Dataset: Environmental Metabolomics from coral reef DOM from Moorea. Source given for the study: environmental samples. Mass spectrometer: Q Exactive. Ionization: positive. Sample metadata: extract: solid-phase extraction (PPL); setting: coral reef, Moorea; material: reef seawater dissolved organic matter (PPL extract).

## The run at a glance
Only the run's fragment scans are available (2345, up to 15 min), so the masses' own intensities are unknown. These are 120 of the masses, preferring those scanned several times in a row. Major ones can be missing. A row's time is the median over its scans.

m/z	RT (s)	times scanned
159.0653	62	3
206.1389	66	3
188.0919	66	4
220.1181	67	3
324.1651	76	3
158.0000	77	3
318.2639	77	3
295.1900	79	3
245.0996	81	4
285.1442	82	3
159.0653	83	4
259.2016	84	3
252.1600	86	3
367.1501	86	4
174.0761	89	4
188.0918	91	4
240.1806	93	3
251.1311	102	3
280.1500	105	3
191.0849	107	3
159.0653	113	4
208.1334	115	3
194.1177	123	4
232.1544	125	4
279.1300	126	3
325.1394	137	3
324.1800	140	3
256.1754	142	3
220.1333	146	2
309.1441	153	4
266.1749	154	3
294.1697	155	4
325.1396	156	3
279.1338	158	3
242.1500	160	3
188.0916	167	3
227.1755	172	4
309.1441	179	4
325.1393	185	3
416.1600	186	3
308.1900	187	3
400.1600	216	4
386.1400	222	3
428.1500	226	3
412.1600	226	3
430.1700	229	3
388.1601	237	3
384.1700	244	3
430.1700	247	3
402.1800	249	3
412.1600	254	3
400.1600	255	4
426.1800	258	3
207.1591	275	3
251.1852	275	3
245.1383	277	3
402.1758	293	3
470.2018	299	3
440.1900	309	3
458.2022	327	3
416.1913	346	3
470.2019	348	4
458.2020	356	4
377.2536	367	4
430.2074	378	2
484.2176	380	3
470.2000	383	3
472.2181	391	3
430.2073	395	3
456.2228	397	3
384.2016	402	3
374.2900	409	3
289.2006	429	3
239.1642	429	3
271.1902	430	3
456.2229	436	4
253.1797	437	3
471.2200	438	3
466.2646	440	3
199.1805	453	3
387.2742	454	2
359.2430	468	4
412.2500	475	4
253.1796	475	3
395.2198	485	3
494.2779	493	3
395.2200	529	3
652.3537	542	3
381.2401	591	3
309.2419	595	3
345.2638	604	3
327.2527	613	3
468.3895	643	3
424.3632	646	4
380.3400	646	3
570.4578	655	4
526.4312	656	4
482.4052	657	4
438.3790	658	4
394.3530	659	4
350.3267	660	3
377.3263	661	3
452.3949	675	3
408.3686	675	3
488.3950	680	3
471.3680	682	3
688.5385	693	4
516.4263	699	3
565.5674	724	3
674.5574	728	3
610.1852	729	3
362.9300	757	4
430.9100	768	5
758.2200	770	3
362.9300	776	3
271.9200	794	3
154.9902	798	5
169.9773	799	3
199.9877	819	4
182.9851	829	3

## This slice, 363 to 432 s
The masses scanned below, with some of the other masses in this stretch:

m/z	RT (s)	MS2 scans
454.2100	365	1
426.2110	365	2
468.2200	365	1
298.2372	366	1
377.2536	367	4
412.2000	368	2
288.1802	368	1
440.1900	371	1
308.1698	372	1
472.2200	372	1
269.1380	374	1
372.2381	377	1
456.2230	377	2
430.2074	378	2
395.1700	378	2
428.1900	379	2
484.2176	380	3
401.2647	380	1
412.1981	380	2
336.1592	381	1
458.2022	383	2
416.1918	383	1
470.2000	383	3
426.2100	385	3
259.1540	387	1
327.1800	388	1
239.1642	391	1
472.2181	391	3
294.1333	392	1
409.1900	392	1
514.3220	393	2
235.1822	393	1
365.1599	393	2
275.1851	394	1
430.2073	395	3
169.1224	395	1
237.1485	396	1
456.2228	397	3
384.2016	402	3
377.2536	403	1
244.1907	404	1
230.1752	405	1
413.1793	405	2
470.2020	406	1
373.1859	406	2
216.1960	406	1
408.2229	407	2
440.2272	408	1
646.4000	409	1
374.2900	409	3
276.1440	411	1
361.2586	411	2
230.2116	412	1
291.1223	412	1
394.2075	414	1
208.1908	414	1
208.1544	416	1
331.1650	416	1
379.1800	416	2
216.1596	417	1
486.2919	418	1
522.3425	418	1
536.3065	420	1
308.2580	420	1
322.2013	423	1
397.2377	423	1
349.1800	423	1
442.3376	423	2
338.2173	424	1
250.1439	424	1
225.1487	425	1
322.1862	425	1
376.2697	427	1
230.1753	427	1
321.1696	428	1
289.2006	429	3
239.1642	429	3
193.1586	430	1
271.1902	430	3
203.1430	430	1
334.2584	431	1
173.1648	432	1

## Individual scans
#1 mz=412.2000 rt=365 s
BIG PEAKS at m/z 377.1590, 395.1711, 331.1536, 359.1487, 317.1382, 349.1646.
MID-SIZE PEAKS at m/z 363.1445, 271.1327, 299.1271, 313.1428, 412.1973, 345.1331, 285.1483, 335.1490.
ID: No formula scored well. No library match.

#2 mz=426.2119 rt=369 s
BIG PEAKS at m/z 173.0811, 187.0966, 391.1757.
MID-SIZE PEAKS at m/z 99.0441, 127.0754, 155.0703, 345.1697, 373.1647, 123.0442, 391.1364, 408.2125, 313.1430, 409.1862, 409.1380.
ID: C21H32NO8+; most likely C21H28O8 as [M+NH4]+. No structure assigned. This scan alone may not settle the call.
Annotated peaks:
- 409.1862 C21H29O8+ loss of NH3
- 391.1757 C21H27O7+ loss of H2O + NH3
- 373.1647 C21H25O6+ loss of 2 H2O + NH3
- 345.1697 C20H25O5+
- 313.1430 C19H21O4+
- 187.0966 C9H15O4+
- 173.0811 C8H13O4+
- 155.0703 C8H11O3+
- 127.0754 C7H11O2+
- 123.0442 C7H7O2+
- 99.0441 C5H7O2+

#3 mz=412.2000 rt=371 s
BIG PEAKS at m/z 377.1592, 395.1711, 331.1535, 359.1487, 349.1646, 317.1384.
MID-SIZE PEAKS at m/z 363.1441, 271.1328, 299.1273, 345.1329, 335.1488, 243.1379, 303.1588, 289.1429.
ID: No formula scored well. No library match.

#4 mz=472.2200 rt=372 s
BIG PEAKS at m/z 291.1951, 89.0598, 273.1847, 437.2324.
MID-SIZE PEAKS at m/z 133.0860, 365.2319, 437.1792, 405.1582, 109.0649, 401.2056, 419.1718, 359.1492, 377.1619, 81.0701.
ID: Ion formula probably C22H34NO10+. This scan alone may not settle the call.
Annotated peaks:
- 437.1792 C22H29O9+ loss of H2O + NH3
- 419.1718 C22H27O8+ loss of 2 H2O + NH3
- 401.2056 C19H31NO8+•
- 365.2319 C21H33O5+ loss of CHNO5
- 359.1492 C20H23O6+
- 291.1951 C18H27O3+ loss of C4H7NO7
- 273.1847 C18H25O2+ loss of C4H9NO8
- 133.0860 C6H13O3+
- 109.0649 C7H9O+
- 89.0598 C4H9O2+
- 81.0701 C6H9+

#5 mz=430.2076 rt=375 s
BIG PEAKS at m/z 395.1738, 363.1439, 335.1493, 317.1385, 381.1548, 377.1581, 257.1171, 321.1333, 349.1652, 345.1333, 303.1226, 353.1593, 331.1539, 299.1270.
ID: C20H32NO9+; most likely C20H28O9 as [M+NH4]+. No structure assigned.
Annotated peaks:
- 381.1548 C19H25O8+
- 377.1581 C20H25O7+ loss of 2 H2O + NH3
- 363.1439 C19H23O7+
- 353.1593 C18H25O7+ loss of C2H7NO2
- 349.1652 C19H25O6+
- 345.1333 C19H21O6+
- 335.1493 C18H23O6+
- 331.1539 C19H23O5+
- 321.1333 C17H21O6+
- 317.1385 C18H21O5+
- 303.1226 C17H19O5+
- 299.1270 C18H19O4+

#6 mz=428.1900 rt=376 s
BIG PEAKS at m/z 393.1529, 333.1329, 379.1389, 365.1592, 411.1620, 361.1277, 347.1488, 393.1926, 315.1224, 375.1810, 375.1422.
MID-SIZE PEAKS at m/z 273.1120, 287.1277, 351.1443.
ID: C20H30NO9+; most likely C20H26O9 as [M+NH4]+. No structure assigned.
Annotated peaks:
- 379.1389 C19H23O8+
- 365.1592 C19H25O7+ loss of CH5NO2
- 361.1277 C19H21O7+
- 351.1443 C18H23O7+ loss of C2H7NO2
- 347.1488 C19H23O6+
- 333.1329 C18H21O6+
- 315.1224 C18H19O5+
- 287.1277 C17H19O4+

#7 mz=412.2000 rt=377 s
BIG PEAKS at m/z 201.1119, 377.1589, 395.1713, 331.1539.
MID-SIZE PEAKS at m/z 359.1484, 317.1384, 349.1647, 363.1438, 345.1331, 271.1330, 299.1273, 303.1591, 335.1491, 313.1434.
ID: No formula scored well. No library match.

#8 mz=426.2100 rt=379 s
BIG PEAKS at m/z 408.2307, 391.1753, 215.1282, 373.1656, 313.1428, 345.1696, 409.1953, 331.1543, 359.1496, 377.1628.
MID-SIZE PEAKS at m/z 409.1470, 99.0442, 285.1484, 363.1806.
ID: C21H32NO8+; most likely C21H28O8 as [M+NH4]+. No structure assigned.
Annotated peaks:
- 391.1753 C21H27O7+ loss of H2O + NH3
- 373.1656 C21H25O6+ loss of 2 H2O + NH3
- 363.1806 C20H27O6+ loss of CH5NO2
- 359.1496 C20H23O6+
- 345.1696 C20H25O5+
- 331.1543 C19H23O5+
- 313.1428 C19H21O4+
- 285.1484 C18H21O3+
- 215.1282 C11H19O4+
- 99.0442 C5H7O2+

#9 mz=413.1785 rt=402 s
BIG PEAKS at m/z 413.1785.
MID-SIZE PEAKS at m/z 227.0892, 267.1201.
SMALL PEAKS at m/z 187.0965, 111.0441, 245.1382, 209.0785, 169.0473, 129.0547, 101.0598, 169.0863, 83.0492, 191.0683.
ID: C18H30NaO9+; most likely C18H30O9 as [M+Na]+. No structure assigned.
Annotated peaks:
- 413.1785 precursor
- 267.1201 C12H20NaO5+ loss of C6H10O4
- 245.1382 C12H21O5+ loss of C6H9NaO4
- 227.0892 C9H16NaO5+ loss of C9H14O4
- 209.0785 C9H14NaO4+
- 191.0683 C9H12NaO3+
- 187.0965 C9H15O4+
- 169.0863 C9H13O3+
- 169.0473 C6H10NaO4+
- 129.0547 C6H9O3+
- 111.0441 C6H7O2+
- 101.0598 C5H9O2+
- 83.0492 C5H7O+

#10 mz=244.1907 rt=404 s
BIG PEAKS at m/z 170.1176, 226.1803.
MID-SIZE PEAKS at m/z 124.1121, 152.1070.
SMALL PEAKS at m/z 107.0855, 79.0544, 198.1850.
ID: C13H26NO3+; most likely C13H25NO3 as [M+H]+. No structure assigned.
Chance of each structure for C13H25NO3 [M+H]+:
- 9-(butylamino)-9-oxononanoic acid, CCCCNC(=O)CCCCCCCC(=O)O, p=11%
- CC(C)CNC(=O)CCCCCCCC(=O)O (in silico), p=11%
- none of these, p=78%
Annotated peaks:
- 226.1803 C13H24NO2+ loss of H2O
- 198.1850 C12H24NO+ loss of CH2O2
- 170.1176 C9H16NO2+ loss of C4H10O
- 124.1121 C8H14N+ loss of C5H12O3
- 107.0855 C8H11+
- 79.0544 C6H7+

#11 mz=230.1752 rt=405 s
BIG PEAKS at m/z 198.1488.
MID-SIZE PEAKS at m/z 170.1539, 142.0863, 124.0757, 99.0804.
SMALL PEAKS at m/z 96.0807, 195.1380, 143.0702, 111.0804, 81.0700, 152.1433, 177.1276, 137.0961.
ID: C12H24NO3+; most likely C12H23NO3 as [M+H]+. No structure assigned.
Chance of each structure for C12H23NO3 [M+H]+:
- CC(C)CNC(=O)CCCCCCC(=O)O (in silico), p=9%
- 8-(butylamino)-8-oxooctanoic acid, CCCCNC(=O)CCCCCCC(=O)O, p=9%
- none of these, p=82%
Annotated peaks:
- 198.1488 C11H20NO2+ loss of CH4O
- 195.1380 C12H19O2+ loss of H2O + NH3
- 170.1539 C10H20NO+ loss of C2H4O2
- 152.1433 C10H18N+ loss of C2H6O3
- 143.0702 C7H11O3+ loss of C5H13N
- 142.0863 C7H12NO2+ loss of C5H12O
- 124.0757 C7H10NO+
- 111.0804 C7H11O+ loss of C5H13NO2
- 99.0804 C6H11O+ loss of C6H13NO2
- 96.0807 C6H10N+ loss of C6H14O3
- 81.0700 C6H9+ loss of C6H15NO3

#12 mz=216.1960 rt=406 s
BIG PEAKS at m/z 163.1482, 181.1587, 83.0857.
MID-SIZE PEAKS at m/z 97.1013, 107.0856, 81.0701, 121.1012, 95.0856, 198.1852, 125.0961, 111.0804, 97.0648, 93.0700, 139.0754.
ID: Composition C12H26NO2+; not identified further.
Annotated peaks:
- 198.1852 C12H24NO+ loss of H2O
- 181.1587 C12H21O+ loss of H2O + NH3
- 163.1482 C12H19+ loss of 2 H2O + NH3
- 121.1012 C9H13+
- 111.0804 C7H11O+
- 107.0856 C8H11+
- 97.1013 C7H13+ loss of C5H13NO2
- 97.0648 C6H9O+
- 95.0856 C7H11+
- 93.0700 C7H9+
- 83.0857 C6H11+ loss of C6H15NO2
- 81.0701 C6H9+

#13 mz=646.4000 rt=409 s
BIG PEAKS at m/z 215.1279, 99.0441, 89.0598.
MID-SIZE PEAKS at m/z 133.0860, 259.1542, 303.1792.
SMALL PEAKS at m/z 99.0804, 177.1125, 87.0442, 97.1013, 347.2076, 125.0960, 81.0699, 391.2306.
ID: C29H60NO14+; most likely C29H56O14 as [M+NH4]+. No structure assigned.
Chance of each structure for C29H56O14 [M+NH4]+:
- O=C(O)CCCCCCCC(=O)OCCOCCOCCOCCOCCOCCOCCOCCOCCOCCO (in silico), p=16%
- none of these, p=84%
Annotated peaks:
- 347.2076 C17H31O7+
- 303.1792 C15H27O6+
- 259.1542 C13H23O5+
- 215.1279 C11H19O4+
- 177.1125 C8H17O4+
- 133.0860 C6H13O3+
- 125.0960 C8H13O+
- 99.0804 C6H11O+
- 99.0441 C5H7O2+
- 97.1013 C7H13+
- 89.0598 C4H9O2+
- 87.0442 C4H7O2+
- 81.0699 C6H9+

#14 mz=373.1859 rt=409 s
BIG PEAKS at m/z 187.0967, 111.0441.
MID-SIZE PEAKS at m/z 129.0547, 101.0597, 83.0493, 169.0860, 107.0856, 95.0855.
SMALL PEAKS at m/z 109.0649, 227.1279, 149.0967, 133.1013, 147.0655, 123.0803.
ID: Elutes with scan 9, and the two masses fit one molecule, C18H30O9, as [M+Na]+ there and [M+H-H2O]+ here. That would make the ion C18H29O8+.
Annotated peaks:
- 227.1279 C12H19O4+ loss of C6H10O4
- 187.0967 C9H15O4+ loss of C9H14O4
- 169.0860 C9H13O3+
- 149.0967 C10H13O+
- 147.0655 C6H11O4+
- 133.1013 C10H13+
- 129.0547 C6H9O3+
- 123.0803 C8H11O+
- 111.0441 C6H7O2+
- 109.0649 C7H9O+
- 107.0856 C8H11+
- 101.0597 C5H9O2+
- 95.0855 C7H11+
- 83.0493 C5H7O+

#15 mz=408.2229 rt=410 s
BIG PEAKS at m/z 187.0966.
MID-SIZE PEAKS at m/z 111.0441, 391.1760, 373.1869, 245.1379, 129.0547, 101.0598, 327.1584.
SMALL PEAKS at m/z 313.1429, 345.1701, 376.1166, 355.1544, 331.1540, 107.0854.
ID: Comes out with scan 9, and together they fit one molecule, C18H30O9, as [M+Na]+ there and [M+NH4]+ here. The ion is then C18H34NO9+.
Chance of each structure for C18H30O9 [M+NH4]+:
- CC(COC(=O)CCCCC(=O)O)OCC(C)OC(=O)CCCCC(=O)O, p=19%
- CC(COCC(C)OC(=O)CCCCC(=O)O)OC(=O)CCCCC(=O)O (in silico), p=8%
- none of these, p=73%
Annotated peaks:
- 373.1869 C18H29O8+ loss of H2O + NH3
- 245.1379 C12H21O5+ loss of C6H13NO4
- 187.0966 C9H15O4+
- 129.0547 C6H9O3+
- 111.0441 C6H7O2+
- 107.0854 C8H11+
- 101.0598 C5H9O2+

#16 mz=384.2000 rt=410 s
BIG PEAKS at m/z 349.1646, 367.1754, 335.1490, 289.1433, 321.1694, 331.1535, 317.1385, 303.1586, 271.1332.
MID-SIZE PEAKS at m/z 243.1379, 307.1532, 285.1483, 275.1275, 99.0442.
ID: C19H30NO7+; most likely C19H26O7 as [M+NH4]+. No structure assigned.
Annotated peaks:
- 367.1754 C19H27O7+ loss of NH3
- 349.1646 C19H25O6+ loss of H2O + NH3
- 335.1490 C18H23O6+
- 331.1535 C19H23O5+ loss of 2 H2O + NH3
- 321.1694 C18H25O5+ loss of CH5NO2
- 317.1385 C18H21O5+
- 307.1532 C17H23O5+ loss of C2H7NO2
- 303.1586 C18H23O4+
- 289.1433 C17H21O4+
- 285.1483 C18H21O3+
- 275.1275 C16H19O4+
- 271.1332 C17H19O3+
- 243.1379 C16H19O2+
- 99.0442 C5H7O2+

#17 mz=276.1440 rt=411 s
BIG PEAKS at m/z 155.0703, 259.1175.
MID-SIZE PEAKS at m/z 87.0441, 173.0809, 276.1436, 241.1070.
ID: Composition C12H22NO6+; not identified further.
Annotated peaks:
- 276.1436 precursor
- 259.1175 C12H19O6+ loss of NH3
- 241.1070 C12H17O5+ loss of H2O + NH3
- 173.0809 C8H13O4+ loss of C4H9NO2
- 155.0703 C8H11O3+ loss of C4H11NO3
- 87.0441 C4H7O2+ loss of C8H15NO4

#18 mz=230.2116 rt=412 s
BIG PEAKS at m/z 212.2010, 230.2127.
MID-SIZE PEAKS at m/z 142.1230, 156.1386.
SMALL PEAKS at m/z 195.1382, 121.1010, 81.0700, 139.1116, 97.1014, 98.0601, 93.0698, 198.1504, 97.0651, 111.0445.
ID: Composition C13H28NO2+; not identified further.
Chance of each structure for C13H27NO2 [M+H]+:
- CCCCCCC(O)CC(=O)NCC(C)C (in silico), p=10%
- 11-hydroxy-N,N-dimethylundecanamide, CN(C)C(=O)CCCCCCCCCCO, p=6%
- CC(C)CNC(=O)CCCCCCCCO (in silico), p=3%
- none of these, p=81%
Annotated peaks:
- 230.2127 precursor
- 212.2010 C13H26NO+ loss of H2O
- 156.1386 C9H18NO+ loss of C4H10O
- 142.1230 C8H16NO+ loss of C5H12O
- 121.1010 C9H13+
- 98.0601 C5H8NO+
- 97.1014 C7H13+ loss of C6H15NO2
- 97.0651 C6H9O+
- 93.0698 C7H9+
- 81.0700 C6H9+

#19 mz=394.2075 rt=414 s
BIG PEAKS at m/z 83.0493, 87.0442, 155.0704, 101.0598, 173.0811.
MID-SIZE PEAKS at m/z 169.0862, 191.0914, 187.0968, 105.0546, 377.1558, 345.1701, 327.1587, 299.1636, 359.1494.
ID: C17H32NO9+; most likely C17H28O9 as [M+NH4]+. No structure assigned.
Chance of each structure for C17H28O9 [M+NH4]+:
- CCC(O)CC(=O)OC(C)CC(=O)OC(C)CC(=O)OC(C)CC(=O)O (in silico), p=9%
- COC(=O)CC(C)OC(=O)CC(C)OC(=O)CC(C)OC(=O)CC(C)O (in silico), p=3%
- none of these, p=88%
Annotated peaks:
- 191.0914 C8H15O5+
- 187.0968 C9H15O4+
- 173.0811 C8H13O4+
- 169.0862 C9H13O3+
- 155.0704 C8H11O3+
- 105.0546 C4H9O3+
- 101.0598 C5H9O2+
- 87.0442 C4H7O2+
- 83.0493 C5H7O+

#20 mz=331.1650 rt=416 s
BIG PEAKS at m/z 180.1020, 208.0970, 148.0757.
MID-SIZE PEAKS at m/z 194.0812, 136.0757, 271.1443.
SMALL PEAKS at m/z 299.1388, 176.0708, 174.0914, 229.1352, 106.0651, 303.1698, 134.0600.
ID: Composition C18H23N2O4+; not identified further.
Annotated peaks:
- 303.1698 C17H23N2O3+ loss of CO
- 299.1388 C17H19N2O3+ loss of CH4O
- 271.1443 C16H19N2O2+ loss of C2H4O2
- 208.0970 C11H14NO3+ loss of C7H9NO
- 194.0812 C10H12NO3+ loss of C8H11NO
- 180.1020 C10H14NO2+ loss of C8H9NO2
- 176.0708 C10H10NO2+ loss of C8H13NO2
- 174.0914 C11H12NO+ loss of C7H11NO3
- 148.0757 C9H10NO+ loss of C9H13NO3
- 136.0757 C8H10NO+ loss of C10H13NO3
- 106.0651 C7H8N+

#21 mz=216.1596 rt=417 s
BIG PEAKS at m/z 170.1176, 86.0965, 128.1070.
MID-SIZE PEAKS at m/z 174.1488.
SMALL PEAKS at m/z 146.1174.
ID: Ethyl 3-(N-butylacetamido)propionate, CCCCN(CCC(=O)OCC)C(C)=O; C11H21NO3, [M+H]+. No standard was run.
Chance of each structure for C11H21NO3 [M+H]+:
- Ethyl 3-(N-butylacetamido)propionate, CCCCN(CCC(=O)OCC)C(C)=O, p=96%
- none of these, p=4%
Annotated peaks:
- 174.1488 C9H20NO2+ loss of C2H2O
- 170.1176 C9H16NO2+ loss of C2H6O
- 128.1070 C7H14NO+ (piece *CN(CCCC)C(C)=O)
- 86.0965 C5H12N+ loss of C6H10O3

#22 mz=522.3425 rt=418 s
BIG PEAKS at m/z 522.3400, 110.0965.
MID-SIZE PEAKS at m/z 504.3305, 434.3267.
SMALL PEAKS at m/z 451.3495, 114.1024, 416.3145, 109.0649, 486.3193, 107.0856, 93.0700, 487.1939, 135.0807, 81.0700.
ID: Composition C29H48NO7+; not identified further.
Annotated peaks:
- 522.3400 precursor
- 504.3305 C29H46NO6+ loss of H2O
- 434.3267 C26H44NO4+ loss of C3H4O3
- 416.3145 C26H42NO3+ loss of C3H6O4
- 135.0807 C9H11O+
- 110.0965 C7H12N+
- 109.0649 C7H9O+
- 107.0856 C8H11+
- 93.0700 C7H9+
- 81.0700 C6H9+

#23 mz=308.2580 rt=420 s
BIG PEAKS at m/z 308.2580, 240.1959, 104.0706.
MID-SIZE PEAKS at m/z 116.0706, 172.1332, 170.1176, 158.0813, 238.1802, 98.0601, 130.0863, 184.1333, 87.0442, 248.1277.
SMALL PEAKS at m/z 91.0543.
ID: Composition C19H34NO2+; not identified further.
Annotated peaks:
- 308.2580 precursor
- 240.1959 C14H26NO2+ loss of C5H8
- 238.1802 C14H24NO2+ loss of C5H10
- 184.1333 C10H18NO2+ loss of C9H16
- 172.1332 C9H18NO2+ loss of C10H16
- 170.1176 C9H16NO2+ loss of C10H18
- 130.0863 C6H12NO2+ loss of C13H22
- 116.0706 C5H10NO2+ loss of C14H24
- 104.0706 C4H10NO2+
- 98.0601 C5H8NO+
- 91.0543 C7H7+
- 87.0442 C4H7O2+

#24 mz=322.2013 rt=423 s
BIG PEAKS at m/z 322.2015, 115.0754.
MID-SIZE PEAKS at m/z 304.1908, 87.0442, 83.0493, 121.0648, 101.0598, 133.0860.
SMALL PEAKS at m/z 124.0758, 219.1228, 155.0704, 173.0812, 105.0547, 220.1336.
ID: Composition C18H28NO4+; not identified further.
Annotated peaks:
- 322.2015 precursor
- 304.1908 C18H26NO3+ loss of H2O
- 220.1336 C13H18NO2+ loss of C5H10O2
- 173.0812 C8H13O4+ loss of C10H15N
- 155.0704 C8H11O3+ loss of C10H17NO
- 124.0758 C7H10NO+ loss of C11H18O3
- 121.0648 C8H9O+
- 115.0754 C6H11O2+
- 105.0547 C4H9O3+
- 101.0598 C5H9O2+
- 87.0442 C4H7O2+
- 83.0493 C5H7O+

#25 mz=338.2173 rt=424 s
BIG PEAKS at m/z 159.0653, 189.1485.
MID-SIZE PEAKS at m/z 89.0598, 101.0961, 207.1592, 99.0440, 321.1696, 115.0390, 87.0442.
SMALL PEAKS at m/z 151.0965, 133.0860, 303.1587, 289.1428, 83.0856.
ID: C15H32NO7+; most likely C15H28O7 as [M+NH4]+. No structure assigned.
Chance of each structure for C15H28O7 [M+NH4]+:
- CCCCOCCOCCOCCOC(=O)CCCC(=O)O (in silico), p=7%
- CCCCOCCOCCOCCOC(=O)C(C)OC(C)=O (in silico), p=4%
- none of these, p=89%
Annotated peaks:
- 207.1592 C10H23O4+ loss of C5H9NO3
- 189.1485 C10H21O3+ loss of C5H11NO4
- 159.0653 C7H11O4+
- 151.0965 C6H15O4+ loss of C9H17NO3
- 133.0860 C6H13O3+
- 115.0390 C5H7O3+
- 101.0961 C6H13O+
- 99.0440 C5H7O2+
- 89.0598 C4H9O2+
- 87.0442 C4H7O2+
- 83.0856 C6H11+

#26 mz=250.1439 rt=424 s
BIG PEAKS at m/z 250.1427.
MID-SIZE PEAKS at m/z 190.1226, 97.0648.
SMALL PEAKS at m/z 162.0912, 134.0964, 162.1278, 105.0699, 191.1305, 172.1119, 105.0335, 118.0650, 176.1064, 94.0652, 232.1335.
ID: Composition C14H20NO3+; not identified further.
Annotated peaks:
- 250.1427 precursor
- 232.1335 C14H18NO2+ loss of H2O
- 191.1305 C12H17NO+•
- 190.1226 C12H16NO+ loss of C2H4O2
- 176.1064 C11H14NO+ loss of C3H6O2
- 172.1119 C12H14N+ loss of C2H6O3
- 162.1278 C11H16N+ loss of C3H4O3
- 162.0912 C10H12NO+ loss of C4H8O2
- 134.0964 C9H12N+ loss of C5H8O3
- 118.0650 C8H8N+ loss of C6H12O3
- 105.0699 C8H9+ loss of C6H11NO3
- 105.0335 C7H5O+ loss of C7H15NO2
- 97.0648 C6H9O+ loss of C8H11NO2
- 94.0652 C6H8N+ loss of C8H12O3

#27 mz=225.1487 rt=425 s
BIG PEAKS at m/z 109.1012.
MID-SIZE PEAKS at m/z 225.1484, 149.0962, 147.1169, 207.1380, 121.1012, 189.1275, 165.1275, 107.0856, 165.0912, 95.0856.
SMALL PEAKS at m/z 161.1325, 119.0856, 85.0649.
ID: C13H21O3+; most likely C13H20O3 as [M+H]+. No structure assigned.
Annotated peaks:
- 225.1484 precursor
- 207.1380 C13H19O2+ loss of H2O
- 189.1275 C13H17O+ loss of 2 H2O
- 165.1275 C11H17O+ loss of C2H4O2
- 165.0912 C10H13O2+ loss of C3H8O
- 161.1325 C12H17+ loss of CH2O2 + H2O
- 149.0962 C10H13O+ loss of C3H8O2
- 147.1169 C11H15+ loss of C2H6O3
- 121.1012 C9H13+ loss of C4H8O3
- 119.0856 C9H11+ loss of C4H10O3
- 109.1012 C8H13+ loss of C5H8O3
- 107.0856 C8H11+ loss of C5H10O3
- 95.0856 C7H11+ loss of C6H10O3
- 85.0649 C5H9O+ loss of C8H12O2

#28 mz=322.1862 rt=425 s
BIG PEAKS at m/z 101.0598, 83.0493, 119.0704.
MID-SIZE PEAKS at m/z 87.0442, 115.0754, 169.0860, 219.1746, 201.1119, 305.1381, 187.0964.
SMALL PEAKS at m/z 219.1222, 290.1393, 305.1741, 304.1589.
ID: C14H28NO7+; most likely C14H24O7 as [M+NH4]+. No structure assigned.
Annotated peaks:
- 219.1222 C10H19O5+ loss of C4H9NO2
- 201.1119 C10H17O4+ loss of C4H11NO3
- 187.0964 C9H15O4+ loss of C5H13NO3
- 169.0860 C9H13O3+
- 119.0704 C5H11O3+
- 115.0754 C6H11O2+
- 101.0598 C5H9O2+
- 87.0442 C4H7O2+
- 83.0493 C5H7O+

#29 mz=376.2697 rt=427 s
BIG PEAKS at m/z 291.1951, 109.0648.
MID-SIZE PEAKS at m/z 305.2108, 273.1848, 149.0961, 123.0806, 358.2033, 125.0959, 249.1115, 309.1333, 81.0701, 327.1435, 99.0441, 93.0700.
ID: C19H38NO6+; most likely C19H34O6 as [M+NH4]+. No structure assigned.
Annotated peaks:
- 305.2108 C19H29O3+
- 291.1951 C18H27O3+
- 273.1848 C18H25O2+
- 149.0961 C10H13O+
- 125.0959 C8H13O+
- 123.0806 C8H11O+
- 109.0648 C7H9O+
- 99.0441 C5H7O2+
- 93.0700 C7H9+
- 81.0701 C6H9+

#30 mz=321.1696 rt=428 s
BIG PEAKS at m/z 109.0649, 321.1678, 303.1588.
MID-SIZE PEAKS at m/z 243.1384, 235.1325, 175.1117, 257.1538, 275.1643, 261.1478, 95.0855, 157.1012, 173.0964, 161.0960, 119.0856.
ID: Composition C18H25O5+; not identified further.
Annotated peaks:
- 321.1678 precursor
- 303.1588 C18H23O4+ loss of H2O
- 275.1643 C17H23O3+ loss of CH2O2
- 261.1478 C16H21O3+ loss of C2H4O2
- 257.1538 C17H21O2+ loss of CH2O2 + H2O
- 243.1384 C16H19O2+ loss of C2H6O3
- 235.1325 C14H19O3+ loss of C4H6O2
- 175.1117 C12H15O+ loss of C6H10O4
- 173.0964 C12H13O+ loss of C6H12O4
- 161.0960 C11H13O+ loss of C7H12O4
- 157.1012 C12H13+ loss of C6H12O5
- 119.0856 C9H11+
- 109.0649 C7H9O+
- 95.0855 C7H11+

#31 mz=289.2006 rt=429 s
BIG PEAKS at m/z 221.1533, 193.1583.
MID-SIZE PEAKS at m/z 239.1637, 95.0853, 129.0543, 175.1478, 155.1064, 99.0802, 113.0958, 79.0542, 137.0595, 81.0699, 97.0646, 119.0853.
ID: C15H29O5+; most likely C15H28O5 as [M+H]+. No structure assigned.
Annotated peaks:
- 239.1637 C14H23O3+
- 221.1533 C14H21O2+
- 193.1583 C13H21O+
- 175.1478 C13H19+
- 155.1064 C9H15O2+ loss of C6H14O3
- 137.0595 C8H9O2+
- 129.0543 C6H9O3+ loss of C9H20O2
- 119.0853 C9H11+
- 113.0958 C7H13O+ loss of C8H16O4
- 99.0802 C6H11O+ loss of C9H18O4
- 97.0646 C6H9O+ loss of C9H20O4
- 95.0853 C7H11+ loss of C8H18O5
- 81.0699 C6H9+
- 79.0542 C6H7+

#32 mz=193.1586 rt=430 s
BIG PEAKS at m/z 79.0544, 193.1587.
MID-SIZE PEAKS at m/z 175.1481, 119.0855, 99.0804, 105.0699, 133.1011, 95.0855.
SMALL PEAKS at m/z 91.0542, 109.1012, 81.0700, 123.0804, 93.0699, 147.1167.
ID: Composition C13H21O+; not identified further.
Annotated peaks:
- 193.1587 precursor
- 175.1481 C13H19+ loss of H2O
- 147.1167 C11H15+ loss of C2H6O
- 133.1011 C10H13+ loss of C3H8O
- 123.0804 C8H11O+ loss of C5H10
- 119.0855 C9H11+ loss of C4H10O
- 109.1012 C8H13+ loss of C5H8O
- 105.0699 C8H9+ loss of C5H12O
- 99.0804 C6H11O+ loss of C7H10
- 95.0855 C7H11+ loss of C6H10O
- 93.0699 C7H9+ loss of C6H12O
- 91.0542 C7H7+ loss of C6H14O
- 81.0700 C6H9+ loss of C7H12O
- 79.0544 C6H7+ loss of C7H14O

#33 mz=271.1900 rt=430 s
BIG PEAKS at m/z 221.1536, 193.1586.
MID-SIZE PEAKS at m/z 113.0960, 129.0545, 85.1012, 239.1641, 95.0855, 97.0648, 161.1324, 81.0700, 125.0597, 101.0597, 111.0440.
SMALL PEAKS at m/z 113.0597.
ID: Elutes with scan 31, and together they fit one molecule, C15H28O5, as [M+H]+ there and [M+H-H2O]+ here. The ion is then C15H27O4+.
Annotated peaks:
- 239.1641 C14H23O3+ loss of CH4O
- 221.1536 C14H21O2+
- 193.1586 C13H21O+ loss of C2H6O3
- 161.1324 C12H17+
- 129.0545 C6H9O3+ loss of C9H18O
- 125.0597 C7H9O2+ loss of C8H18O2
- 113.0960 C7H13O+ loss of C8H14O3
- 113.0597 C6H9O2+ loss of C9H18O2
- 111.0440 C6H7O2+ loss of C9H20O2
- 101.0597 C5H9O2+ loss of C10H18O2
- 97.0648 C6H9O+ loss of C9H18O3
- 95.0855 C7H11+ loss of C8H16O4
- 85.1012 C6H13+ loss of C9H14O4
- 81.0700 C6H9+ loss of C9H18O4

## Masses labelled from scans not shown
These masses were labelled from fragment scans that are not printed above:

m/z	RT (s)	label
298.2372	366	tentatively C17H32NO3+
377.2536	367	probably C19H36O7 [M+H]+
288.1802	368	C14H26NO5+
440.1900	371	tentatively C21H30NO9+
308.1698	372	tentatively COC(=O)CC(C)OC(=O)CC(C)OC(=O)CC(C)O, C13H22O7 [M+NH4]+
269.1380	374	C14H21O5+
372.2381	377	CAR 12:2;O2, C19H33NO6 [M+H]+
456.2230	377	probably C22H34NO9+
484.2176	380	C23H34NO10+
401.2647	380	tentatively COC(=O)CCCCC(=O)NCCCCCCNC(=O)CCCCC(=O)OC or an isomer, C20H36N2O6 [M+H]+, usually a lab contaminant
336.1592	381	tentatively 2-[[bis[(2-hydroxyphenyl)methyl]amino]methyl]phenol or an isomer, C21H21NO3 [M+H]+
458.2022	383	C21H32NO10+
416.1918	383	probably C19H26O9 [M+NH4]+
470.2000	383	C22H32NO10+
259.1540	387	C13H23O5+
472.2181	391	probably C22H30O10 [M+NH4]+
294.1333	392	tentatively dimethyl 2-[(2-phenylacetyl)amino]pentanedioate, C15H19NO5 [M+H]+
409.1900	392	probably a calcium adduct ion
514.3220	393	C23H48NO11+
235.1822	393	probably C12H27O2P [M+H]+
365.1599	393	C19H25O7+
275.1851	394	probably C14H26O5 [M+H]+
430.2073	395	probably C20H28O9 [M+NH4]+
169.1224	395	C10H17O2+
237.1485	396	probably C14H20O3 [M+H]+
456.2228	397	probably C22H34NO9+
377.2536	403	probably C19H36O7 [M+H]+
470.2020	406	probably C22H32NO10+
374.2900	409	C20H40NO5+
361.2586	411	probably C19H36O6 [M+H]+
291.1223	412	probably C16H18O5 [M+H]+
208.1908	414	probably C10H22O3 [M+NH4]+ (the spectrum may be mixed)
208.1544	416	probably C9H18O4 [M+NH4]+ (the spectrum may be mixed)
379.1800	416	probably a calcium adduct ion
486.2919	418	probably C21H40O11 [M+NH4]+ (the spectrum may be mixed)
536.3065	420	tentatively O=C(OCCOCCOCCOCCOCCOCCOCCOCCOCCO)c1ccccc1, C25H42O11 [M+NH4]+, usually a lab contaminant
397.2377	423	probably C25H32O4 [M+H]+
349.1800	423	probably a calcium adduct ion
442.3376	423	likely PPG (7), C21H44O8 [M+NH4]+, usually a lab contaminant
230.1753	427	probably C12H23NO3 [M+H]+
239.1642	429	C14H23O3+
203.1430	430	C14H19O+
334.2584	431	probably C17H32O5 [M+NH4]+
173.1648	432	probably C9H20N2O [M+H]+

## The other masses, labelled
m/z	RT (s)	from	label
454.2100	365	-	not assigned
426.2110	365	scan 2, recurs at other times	probably C21H28O8 [M+NH4]+ (perhaps background, or a peak's tail)
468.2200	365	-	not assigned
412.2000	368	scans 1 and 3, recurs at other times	not assigned (perhaps background, or a peak's tail)
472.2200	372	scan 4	tentatively C22H34NO10+
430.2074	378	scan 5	probably C20H28O9 [M+NH4]+
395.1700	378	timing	probably [M+H-H2O]+ of the molecule that gives 430.2074 (C20H28O9)
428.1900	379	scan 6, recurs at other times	probably C20H26O9 [M+NH4]+ (perhaps background, or a peak's tail)
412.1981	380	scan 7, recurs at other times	not assigned (perhaps background, or a peak's tail)
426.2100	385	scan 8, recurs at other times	probably C21H28O8 [M+NH4]+ (perhaps background, or a peak's tail)
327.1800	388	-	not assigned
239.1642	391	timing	probably [M+H-2H2O]+ of the molecule that gives 275.1851 (C14H26O5)
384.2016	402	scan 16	probably C19H26O7 [M+NH4]+
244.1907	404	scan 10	probably C13H25NO3 [M+H]+
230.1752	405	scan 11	probably C12H23NO3 [M+H]+
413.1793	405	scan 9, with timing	probably [M+Na]+ of the molecule that gives 408.2229 (C18H30O9)
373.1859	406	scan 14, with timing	probably [M+H-H2O]+ of the molecule that gives 408.2229 (C18H30O9)
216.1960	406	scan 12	C12H26NO2+
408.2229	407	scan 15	probably C18H30O9 [M+NH4]+
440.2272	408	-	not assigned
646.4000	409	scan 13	probably C29H56O14 [M+NH4]+
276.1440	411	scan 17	C12H22NO6+
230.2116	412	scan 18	C13H28NO2+
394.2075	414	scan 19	probably C17H28O9 [M+NH4]+
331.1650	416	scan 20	C18H23N2O4+
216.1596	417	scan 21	Ethyl 3-(N-butylacetamido)propionate, C11H21NO3 [M+H]+
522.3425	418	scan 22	C29H48NO7+
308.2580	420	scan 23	C19H34NO2+
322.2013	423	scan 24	C18H28NO4+
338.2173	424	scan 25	probably C15H28O7 [M+NH4]+
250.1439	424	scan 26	C14H20NO3+
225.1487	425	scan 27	probably C13H20O3 [M+H]+
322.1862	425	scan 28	probably C14H24O7 [M+NH4]+
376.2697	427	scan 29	probably C19H34O6 [M+NH4]+
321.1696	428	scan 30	C18H25O5+
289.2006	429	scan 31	probably C15H28O5 [M+H]+
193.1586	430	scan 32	C13H21O+
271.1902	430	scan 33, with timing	probably [M+H-H2O]+ of the molecule that gives 289.2006 (C15H28O5)

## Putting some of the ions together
- At 378 s, 2 masses probably come from one molecule, C20H28O9: 430.2074 [M+NH4]+ and 395.1700 [M+H-H2O]+.
- At 394 s, 2 masses probably come from one molecule, C14H26O5: 275.1851 [M+H]+ and 239.1642 [M+H-2H2O]+.
- At 407 s, 3 masses probably come from one molecule, C18H30O9: 408.2229 [M+NH4]+, 413.1793 [M+Na]+ and 373.1859 [M+H-H2O]+.
- At 429 s, 2 masses probably come from one molecule, C15H28O5: 289.2006 [M+H]+ and 271.1902 [M+H-H2O]+.